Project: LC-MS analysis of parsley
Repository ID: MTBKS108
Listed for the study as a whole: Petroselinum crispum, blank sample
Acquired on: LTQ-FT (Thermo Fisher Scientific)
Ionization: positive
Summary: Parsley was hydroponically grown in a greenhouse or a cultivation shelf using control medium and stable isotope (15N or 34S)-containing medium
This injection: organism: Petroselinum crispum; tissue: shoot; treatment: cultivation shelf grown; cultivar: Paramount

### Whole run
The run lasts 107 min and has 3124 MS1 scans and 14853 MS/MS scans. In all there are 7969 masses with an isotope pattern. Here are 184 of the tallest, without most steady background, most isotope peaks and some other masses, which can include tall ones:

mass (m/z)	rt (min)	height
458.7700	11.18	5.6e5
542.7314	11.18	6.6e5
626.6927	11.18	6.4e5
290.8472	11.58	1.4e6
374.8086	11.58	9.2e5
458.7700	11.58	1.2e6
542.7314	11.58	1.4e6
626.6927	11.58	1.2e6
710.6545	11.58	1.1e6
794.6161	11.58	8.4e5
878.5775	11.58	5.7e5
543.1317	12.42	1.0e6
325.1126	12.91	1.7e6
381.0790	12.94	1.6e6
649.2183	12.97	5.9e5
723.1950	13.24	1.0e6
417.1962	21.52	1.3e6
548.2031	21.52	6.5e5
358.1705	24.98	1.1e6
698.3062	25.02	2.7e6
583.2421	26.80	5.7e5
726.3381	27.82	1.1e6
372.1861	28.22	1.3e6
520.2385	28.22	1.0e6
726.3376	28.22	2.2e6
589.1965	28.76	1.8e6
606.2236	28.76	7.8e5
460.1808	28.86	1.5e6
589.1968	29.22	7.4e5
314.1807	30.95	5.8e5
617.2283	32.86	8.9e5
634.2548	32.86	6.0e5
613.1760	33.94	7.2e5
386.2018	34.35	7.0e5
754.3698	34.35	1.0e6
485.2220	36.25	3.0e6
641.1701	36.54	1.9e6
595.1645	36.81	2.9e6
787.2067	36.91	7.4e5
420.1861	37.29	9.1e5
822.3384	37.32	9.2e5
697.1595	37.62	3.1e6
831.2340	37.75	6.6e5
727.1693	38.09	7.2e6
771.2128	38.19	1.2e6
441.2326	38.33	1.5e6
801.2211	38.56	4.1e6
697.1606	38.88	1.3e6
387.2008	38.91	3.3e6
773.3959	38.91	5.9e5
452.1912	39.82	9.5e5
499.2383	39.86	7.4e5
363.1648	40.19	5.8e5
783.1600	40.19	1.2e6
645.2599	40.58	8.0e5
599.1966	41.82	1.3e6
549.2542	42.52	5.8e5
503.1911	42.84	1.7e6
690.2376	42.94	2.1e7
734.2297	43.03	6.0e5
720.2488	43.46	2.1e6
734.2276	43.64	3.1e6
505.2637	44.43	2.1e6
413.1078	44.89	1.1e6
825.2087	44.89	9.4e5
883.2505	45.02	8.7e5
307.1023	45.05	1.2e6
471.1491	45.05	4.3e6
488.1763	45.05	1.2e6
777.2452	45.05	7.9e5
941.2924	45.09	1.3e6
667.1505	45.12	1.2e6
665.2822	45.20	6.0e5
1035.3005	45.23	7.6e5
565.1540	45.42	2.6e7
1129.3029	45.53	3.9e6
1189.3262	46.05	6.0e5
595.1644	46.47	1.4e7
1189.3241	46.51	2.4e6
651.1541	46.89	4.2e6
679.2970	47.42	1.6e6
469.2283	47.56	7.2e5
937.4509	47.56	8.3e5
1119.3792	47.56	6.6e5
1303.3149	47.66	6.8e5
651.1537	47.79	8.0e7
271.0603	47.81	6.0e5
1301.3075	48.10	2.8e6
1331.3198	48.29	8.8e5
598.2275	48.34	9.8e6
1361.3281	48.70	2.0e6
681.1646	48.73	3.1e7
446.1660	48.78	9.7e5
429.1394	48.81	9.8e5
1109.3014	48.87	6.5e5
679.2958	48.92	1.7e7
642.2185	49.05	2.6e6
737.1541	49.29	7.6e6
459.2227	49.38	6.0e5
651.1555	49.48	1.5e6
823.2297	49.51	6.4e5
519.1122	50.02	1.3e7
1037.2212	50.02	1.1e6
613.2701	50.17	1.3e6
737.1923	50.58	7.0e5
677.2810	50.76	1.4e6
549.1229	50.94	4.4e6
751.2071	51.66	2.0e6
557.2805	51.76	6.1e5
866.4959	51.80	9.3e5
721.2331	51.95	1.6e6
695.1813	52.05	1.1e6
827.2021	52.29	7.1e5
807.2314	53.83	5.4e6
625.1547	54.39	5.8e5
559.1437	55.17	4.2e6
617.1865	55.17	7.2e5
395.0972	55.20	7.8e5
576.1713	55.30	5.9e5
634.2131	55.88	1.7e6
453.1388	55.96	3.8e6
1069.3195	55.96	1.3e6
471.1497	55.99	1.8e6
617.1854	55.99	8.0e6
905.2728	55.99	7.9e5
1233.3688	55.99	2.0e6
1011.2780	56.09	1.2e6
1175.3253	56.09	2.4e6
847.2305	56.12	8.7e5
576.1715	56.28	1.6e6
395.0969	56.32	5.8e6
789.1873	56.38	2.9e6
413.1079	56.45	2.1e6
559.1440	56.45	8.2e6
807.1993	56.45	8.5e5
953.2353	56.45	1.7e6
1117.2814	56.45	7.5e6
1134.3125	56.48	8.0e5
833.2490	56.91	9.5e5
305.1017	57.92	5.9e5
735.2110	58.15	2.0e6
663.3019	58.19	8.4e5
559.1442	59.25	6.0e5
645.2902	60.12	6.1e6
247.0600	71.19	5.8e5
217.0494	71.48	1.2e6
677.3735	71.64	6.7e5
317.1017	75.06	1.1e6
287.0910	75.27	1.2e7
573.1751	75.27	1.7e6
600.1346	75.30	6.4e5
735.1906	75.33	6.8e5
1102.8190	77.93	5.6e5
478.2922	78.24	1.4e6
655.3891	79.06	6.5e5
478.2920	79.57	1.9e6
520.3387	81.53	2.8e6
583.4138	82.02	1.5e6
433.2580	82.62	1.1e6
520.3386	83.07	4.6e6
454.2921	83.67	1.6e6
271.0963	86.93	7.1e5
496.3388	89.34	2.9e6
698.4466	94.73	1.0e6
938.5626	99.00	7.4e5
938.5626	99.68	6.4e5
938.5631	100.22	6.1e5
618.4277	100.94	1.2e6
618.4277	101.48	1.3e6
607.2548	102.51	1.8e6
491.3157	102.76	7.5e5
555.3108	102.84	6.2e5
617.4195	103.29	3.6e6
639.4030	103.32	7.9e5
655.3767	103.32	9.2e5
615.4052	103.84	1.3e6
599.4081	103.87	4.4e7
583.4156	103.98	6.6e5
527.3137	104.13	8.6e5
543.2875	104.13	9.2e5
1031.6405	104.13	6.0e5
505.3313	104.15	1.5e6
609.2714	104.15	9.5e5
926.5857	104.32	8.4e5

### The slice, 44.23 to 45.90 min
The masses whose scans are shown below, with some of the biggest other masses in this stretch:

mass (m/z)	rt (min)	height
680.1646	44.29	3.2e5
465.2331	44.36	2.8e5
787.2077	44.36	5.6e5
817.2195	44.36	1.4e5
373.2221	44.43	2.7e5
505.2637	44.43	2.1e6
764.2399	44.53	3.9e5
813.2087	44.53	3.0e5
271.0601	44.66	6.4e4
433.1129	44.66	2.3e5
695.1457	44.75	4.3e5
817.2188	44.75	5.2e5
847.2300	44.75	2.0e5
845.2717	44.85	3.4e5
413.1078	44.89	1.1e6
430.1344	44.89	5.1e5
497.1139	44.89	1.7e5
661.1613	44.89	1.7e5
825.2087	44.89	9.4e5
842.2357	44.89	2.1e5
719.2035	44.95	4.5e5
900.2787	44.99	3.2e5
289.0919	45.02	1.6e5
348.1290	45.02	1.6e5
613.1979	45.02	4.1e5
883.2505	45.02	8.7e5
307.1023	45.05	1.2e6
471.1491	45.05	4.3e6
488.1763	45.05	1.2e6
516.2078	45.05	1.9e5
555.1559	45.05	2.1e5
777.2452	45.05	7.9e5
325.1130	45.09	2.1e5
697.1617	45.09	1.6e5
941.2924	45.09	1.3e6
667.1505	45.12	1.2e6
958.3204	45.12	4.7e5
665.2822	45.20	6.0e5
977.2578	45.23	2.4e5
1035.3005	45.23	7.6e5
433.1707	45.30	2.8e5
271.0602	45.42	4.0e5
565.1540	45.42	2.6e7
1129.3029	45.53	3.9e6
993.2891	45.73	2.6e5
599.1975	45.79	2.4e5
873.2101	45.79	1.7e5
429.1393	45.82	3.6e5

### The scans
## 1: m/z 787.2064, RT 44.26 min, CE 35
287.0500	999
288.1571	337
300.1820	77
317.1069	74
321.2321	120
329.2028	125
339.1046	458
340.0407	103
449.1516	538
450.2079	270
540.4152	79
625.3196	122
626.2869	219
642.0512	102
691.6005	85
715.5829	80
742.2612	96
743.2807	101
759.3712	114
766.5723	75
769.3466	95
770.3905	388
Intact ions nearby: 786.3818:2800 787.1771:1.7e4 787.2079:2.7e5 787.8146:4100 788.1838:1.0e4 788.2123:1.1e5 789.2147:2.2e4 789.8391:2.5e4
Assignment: Ion formula probably C37H39O19+.

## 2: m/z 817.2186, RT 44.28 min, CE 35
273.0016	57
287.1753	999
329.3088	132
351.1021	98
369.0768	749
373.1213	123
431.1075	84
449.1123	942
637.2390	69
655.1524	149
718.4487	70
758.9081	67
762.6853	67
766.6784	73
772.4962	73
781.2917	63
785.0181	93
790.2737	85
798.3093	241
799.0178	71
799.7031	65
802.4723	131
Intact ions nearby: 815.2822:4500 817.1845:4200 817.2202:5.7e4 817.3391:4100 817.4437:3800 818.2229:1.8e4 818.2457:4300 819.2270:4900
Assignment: Ion formula probably C38H41O20+.
Peak assignments: 351.1021: C24H15O3+; 369.0768: C23H13O5+; 373.1213: C27H17O2+; 449.1123: C14H25O16+; 655.1524: C28H31O18+
Possible structures for C38H40O20 [M+H]+ (probability): COc1cc(C=CC(=O)OCC2OC(Oc3ccc(-c4oc5cc(O)cc(O)c5c(=O)c4OC4OC(CO)C(O)C(O)C4O)cc3)C(O)C(O)C2O)cc(OC)c1O (9%); 7-O-(6-sinapoylglucosyl)isoorientin, COc1cc(C=CC(=O)OCC2OC(Oc3cc4oc(-c5ccc(O)c(O)c5)cc(=O)c4c(O)c3C3OC(CO)C(O)C(O)C3O)C(O)C(O)C2O)cc(OC)c1O (4%); COc1cc(C=CC(=O)OC2C(Oc3c(-c4ccc(OC5OC(CO)C(O)C(O)C5O)cc4)oc4cc(O)cc(O)c4c3=O)OC(CO)C(O)C2O)cc(OC)c1O (4%); not listed (83%)

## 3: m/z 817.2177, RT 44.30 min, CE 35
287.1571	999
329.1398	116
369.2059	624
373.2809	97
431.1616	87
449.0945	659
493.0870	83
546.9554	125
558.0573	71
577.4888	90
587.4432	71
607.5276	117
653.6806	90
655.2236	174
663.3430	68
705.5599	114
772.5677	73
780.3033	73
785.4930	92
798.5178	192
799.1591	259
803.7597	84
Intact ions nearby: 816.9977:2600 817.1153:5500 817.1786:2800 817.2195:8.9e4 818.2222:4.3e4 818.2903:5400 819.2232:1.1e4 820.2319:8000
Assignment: Ion formula probably C38H41O20+. A better scan would help confirm this. Much of the strong signal is not assigned to this ion.

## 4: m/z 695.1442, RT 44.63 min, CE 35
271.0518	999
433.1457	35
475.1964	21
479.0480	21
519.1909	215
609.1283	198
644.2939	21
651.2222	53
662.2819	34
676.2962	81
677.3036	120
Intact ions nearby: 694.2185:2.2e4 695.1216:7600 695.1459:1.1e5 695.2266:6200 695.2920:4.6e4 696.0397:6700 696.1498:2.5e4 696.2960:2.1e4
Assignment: Tentative formulas, best first: C22H37N2O19P2+ 0.22.

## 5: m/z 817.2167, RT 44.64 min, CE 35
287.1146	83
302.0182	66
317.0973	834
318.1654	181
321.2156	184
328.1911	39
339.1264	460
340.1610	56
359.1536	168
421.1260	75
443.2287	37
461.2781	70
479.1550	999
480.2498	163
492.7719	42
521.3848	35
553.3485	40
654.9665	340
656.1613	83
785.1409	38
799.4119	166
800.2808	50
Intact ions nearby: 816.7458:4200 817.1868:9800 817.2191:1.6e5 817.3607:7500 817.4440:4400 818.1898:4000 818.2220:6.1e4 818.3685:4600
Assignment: Ion formula probably C38H41O20+. A better scan would help confirm this.
Peak assignments: 317.0973: C24H13O+; 359.1536: C13H27O11+; 479.1550: C23H27O11+; 480.2498: C29H36O6+•

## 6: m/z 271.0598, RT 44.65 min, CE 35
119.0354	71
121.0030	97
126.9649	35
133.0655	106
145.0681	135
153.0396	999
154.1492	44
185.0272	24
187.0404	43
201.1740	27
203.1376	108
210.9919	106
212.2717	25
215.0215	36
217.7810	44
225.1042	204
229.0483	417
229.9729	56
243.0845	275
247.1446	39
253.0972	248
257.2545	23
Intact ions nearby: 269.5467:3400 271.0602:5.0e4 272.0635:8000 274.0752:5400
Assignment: Neutral losses: C2H2O to 229.0483. By mass alone: 119.0354 C5H3N4+.

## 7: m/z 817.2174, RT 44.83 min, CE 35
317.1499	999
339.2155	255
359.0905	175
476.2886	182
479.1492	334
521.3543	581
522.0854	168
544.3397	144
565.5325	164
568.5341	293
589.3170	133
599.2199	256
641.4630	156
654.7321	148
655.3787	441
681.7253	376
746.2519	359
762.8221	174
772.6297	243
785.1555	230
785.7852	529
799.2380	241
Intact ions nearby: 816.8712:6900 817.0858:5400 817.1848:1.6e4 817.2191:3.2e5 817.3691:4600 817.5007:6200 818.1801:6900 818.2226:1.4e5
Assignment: Ion formula probably C38H41O20+. A better scan would help confirm this. Much of the strong signal is not assigned to this ion.

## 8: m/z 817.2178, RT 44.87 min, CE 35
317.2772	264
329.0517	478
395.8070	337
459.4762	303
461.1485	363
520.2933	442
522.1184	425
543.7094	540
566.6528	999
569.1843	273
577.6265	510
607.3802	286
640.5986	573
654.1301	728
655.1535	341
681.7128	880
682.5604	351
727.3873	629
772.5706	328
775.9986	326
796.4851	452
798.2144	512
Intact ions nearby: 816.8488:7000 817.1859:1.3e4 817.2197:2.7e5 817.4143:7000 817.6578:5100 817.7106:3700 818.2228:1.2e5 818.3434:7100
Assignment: Ion formula probably C38H41O20+. A better scan would help confirm this. Much of the strong signal is not assigned to this ion.

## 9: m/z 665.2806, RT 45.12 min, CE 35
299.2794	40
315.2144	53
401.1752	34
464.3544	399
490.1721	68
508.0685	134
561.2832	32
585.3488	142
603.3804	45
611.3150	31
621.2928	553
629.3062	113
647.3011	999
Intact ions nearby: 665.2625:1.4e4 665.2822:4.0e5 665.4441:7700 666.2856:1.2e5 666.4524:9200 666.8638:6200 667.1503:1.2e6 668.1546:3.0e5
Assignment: Neutral losses: HCl to 629.3062, CO2 to 621.2928.

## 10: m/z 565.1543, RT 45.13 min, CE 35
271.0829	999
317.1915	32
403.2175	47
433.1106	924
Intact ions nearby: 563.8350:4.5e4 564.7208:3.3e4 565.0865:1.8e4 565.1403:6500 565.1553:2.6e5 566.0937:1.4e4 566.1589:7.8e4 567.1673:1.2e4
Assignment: Ion formula probably C26H29O14+. A better scan would help confirm this.

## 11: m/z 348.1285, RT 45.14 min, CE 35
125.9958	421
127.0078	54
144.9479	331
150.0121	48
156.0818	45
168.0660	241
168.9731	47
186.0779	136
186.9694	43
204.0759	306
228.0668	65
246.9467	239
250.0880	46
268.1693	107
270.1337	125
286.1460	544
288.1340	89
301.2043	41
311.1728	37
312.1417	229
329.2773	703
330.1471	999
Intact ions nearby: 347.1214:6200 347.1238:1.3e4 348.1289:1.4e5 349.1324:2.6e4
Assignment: Neutral losses: C6H12O6 to 168.0660. By mass alone: 168.0660 C8H10NO3+.

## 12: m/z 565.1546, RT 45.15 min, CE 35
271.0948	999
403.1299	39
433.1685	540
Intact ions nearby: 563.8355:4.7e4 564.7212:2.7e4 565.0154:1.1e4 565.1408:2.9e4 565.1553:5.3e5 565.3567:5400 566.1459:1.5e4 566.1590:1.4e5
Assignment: Ion formula probably C26H29O14+. A better scan would help confirm this.

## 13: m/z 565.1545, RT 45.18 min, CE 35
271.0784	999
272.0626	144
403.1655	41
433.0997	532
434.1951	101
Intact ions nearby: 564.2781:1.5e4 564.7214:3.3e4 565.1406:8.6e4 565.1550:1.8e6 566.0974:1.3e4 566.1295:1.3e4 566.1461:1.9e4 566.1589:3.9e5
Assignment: Ion formula probably C26H29O14+. A better scan would help confirm this. Much of the strong signal is not assigned to this ion.

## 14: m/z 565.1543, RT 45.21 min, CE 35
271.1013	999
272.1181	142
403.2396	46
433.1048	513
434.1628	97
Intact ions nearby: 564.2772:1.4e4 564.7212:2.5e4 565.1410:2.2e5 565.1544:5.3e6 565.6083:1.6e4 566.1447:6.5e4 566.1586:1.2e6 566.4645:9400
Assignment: Ion formula probably C26H29O14+. A better scan would help confirm this.
Peak assignments: 271.1013: C9H19O9+
Possible structures for C26H28O14 [M+H]+ (probability): Schaftoside, O=c1cc(-c2ccc(O)cc2)oc2c(C3OCC(O)C(O)C3O)c(O)c(C3OC(CO)C(O)C(O)C3O)c(O)c12 (9%); CC(=O)OCC1OC(OC2=CC(=O)c3c(O)c(C)c(C)c(O)c3C2=O)C(OC(C)=O)C(OC(C)=O)C1OC(C)=O (3%); not listed (88%)

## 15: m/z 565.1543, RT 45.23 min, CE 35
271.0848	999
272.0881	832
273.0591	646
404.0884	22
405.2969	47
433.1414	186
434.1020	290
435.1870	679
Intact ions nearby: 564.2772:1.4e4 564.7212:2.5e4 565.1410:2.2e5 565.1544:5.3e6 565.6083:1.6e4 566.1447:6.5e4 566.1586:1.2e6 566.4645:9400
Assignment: Ion formula probably C26H29O14+. A better scan would help confirm this. Much of the strong signal is not assigned to this ion.

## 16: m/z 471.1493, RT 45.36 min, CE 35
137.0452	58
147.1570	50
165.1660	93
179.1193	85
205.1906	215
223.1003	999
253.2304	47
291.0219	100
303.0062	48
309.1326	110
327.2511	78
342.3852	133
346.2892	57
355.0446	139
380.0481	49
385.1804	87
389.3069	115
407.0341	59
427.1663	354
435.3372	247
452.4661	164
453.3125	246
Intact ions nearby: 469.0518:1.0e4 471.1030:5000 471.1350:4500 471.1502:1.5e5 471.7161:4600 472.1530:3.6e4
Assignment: Ion formula probably C21H27O12+. Much of the strong signal is not assigned to this ion.

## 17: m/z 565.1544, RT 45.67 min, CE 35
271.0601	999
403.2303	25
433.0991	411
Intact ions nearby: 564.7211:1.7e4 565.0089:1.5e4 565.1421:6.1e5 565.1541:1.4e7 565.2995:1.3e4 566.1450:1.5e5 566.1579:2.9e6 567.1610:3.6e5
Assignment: Ion formula probably C26H29O14+.
Peak assignments: 271.0601: C15H11O5+; 433.0991: C17H21O13+
Possible structures (probability): Apiin, O=c1cc(-c2ccc(O)cc2)oc2cc(OC3OC(CO)C(O)C(O)C3OC3OCC(O)(CO)C3O)cc(O)c12 as [M+H]+ (26%); Pelargonidin 3-lathyroside, OCC1OC(Oc2cc3c(O)cc(O)cc3[o+]c2-c2ccc(O)cc2)C(OC2OCC(O)C(O)C2O)C(O)C1O as [M]+ (4%); not listed (70%)

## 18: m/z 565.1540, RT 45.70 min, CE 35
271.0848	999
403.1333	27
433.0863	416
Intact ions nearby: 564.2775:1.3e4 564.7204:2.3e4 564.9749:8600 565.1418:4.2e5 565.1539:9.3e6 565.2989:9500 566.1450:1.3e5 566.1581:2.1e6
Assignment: Ion formula probably C26H29O14+. A better scan would help confirm this. Much of the strong signal is not assigned to this ion.

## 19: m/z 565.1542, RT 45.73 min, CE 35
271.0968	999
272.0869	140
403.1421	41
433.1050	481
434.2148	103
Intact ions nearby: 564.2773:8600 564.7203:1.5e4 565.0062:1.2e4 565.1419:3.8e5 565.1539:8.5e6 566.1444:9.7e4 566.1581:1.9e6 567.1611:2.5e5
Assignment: Ion formula probably C26H29O14+. A better scan would help confirm this.
Peak assignments: 271.0968: C16H15O4+

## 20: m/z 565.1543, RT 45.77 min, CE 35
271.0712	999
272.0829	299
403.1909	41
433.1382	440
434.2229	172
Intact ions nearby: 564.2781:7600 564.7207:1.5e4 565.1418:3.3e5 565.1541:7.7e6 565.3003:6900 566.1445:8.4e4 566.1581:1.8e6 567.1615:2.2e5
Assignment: Ion formula probably C26H29O14+. A better scan would help confirm this. Much of the strong signal is not assigned to this ion.

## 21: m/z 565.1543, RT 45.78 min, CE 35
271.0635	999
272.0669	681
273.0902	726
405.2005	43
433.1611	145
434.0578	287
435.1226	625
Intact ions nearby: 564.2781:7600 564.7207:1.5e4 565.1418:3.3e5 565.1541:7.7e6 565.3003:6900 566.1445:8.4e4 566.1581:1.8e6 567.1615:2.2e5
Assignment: Ion formula probably C26H29O14+. A better scan would help confirm this.

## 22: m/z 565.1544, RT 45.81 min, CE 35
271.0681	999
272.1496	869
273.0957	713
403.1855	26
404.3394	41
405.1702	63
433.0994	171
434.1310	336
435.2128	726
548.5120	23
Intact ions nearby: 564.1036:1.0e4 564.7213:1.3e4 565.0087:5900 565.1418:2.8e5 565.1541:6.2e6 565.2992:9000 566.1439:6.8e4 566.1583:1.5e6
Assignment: Ion formula probably C26H29O14+. A better scan would help confirm this. Much of the strong signal is not assigned to this ion.

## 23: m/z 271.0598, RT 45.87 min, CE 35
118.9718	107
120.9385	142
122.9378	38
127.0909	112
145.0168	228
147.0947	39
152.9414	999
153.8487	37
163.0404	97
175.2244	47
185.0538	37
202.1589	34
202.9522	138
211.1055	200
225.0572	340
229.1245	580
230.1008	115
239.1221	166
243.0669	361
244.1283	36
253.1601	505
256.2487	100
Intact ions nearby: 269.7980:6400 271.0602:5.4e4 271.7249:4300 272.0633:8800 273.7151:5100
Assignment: Comes out with scan 17, which has this ion among its fragments, so it may be a piece formed before the scan. Without that clue: Ion formula probably C15H11O5+. May be an in-source fragment. Much of the strong signal is not assigned to this ion.

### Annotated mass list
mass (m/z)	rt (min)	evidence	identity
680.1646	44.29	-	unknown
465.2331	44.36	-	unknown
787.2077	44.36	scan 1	tentatively C37H39O19+
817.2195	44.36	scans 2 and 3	tentatively C38H41O20+
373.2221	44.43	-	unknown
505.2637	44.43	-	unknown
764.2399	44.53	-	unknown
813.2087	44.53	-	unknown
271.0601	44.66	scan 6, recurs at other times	unknown (perhaps background, or a peak's tail)
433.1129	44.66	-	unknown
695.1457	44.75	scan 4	unknown
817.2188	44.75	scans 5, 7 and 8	tentatively C38H41O20+
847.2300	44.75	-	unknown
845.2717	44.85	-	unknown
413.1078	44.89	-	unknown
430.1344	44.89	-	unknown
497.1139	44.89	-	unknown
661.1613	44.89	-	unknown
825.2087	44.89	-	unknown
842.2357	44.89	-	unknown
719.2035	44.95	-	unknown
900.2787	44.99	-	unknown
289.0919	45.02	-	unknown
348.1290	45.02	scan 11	unknown
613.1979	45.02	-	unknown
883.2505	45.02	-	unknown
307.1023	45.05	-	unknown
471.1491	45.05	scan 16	tentatively C21H27O12+ (the spectrum may be mixed), which with 488.1763, 941.2924 and 958.3204 fits [M+H]+ of C21H26O12
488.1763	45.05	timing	probably [M+NH4]+ of the molecule that gives 471.1491 (tentatively C21H26O12)
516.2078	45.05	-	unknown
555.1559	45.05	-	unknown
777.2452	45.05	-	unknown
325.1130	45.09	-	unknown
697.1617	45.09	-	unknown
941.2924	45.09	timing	probably [2M+H]+ of the molecule that gives 471.1491 (tentatively C21H26O12)
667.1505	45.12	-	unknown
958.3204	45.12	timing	probably [2M+NH4]+ of the molecule that gives 471.1491 (tentatively C21H26O12)
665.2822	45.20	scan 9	unknown
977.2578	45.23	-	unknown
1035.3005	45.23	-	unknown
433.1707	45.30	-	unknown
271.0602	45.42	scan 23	tentatively C15H11O5+ (the spectrum may be mixed)
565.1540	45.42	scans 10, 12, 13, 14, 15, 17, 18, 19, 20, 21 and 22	tentatively C26H29O14+
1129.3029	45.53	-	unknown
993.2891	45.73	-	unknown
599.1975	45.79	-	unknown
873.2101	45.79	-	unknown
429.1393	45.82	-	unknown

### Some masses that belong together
- At 45.05 min, 4 masses probably come from one molecule, C21H26O12: 471.1491 [M+H]+, 488.1763 [M+NH4]+, 941.2924 [2M+H]+ and 958.3204 [2M+NH4]+.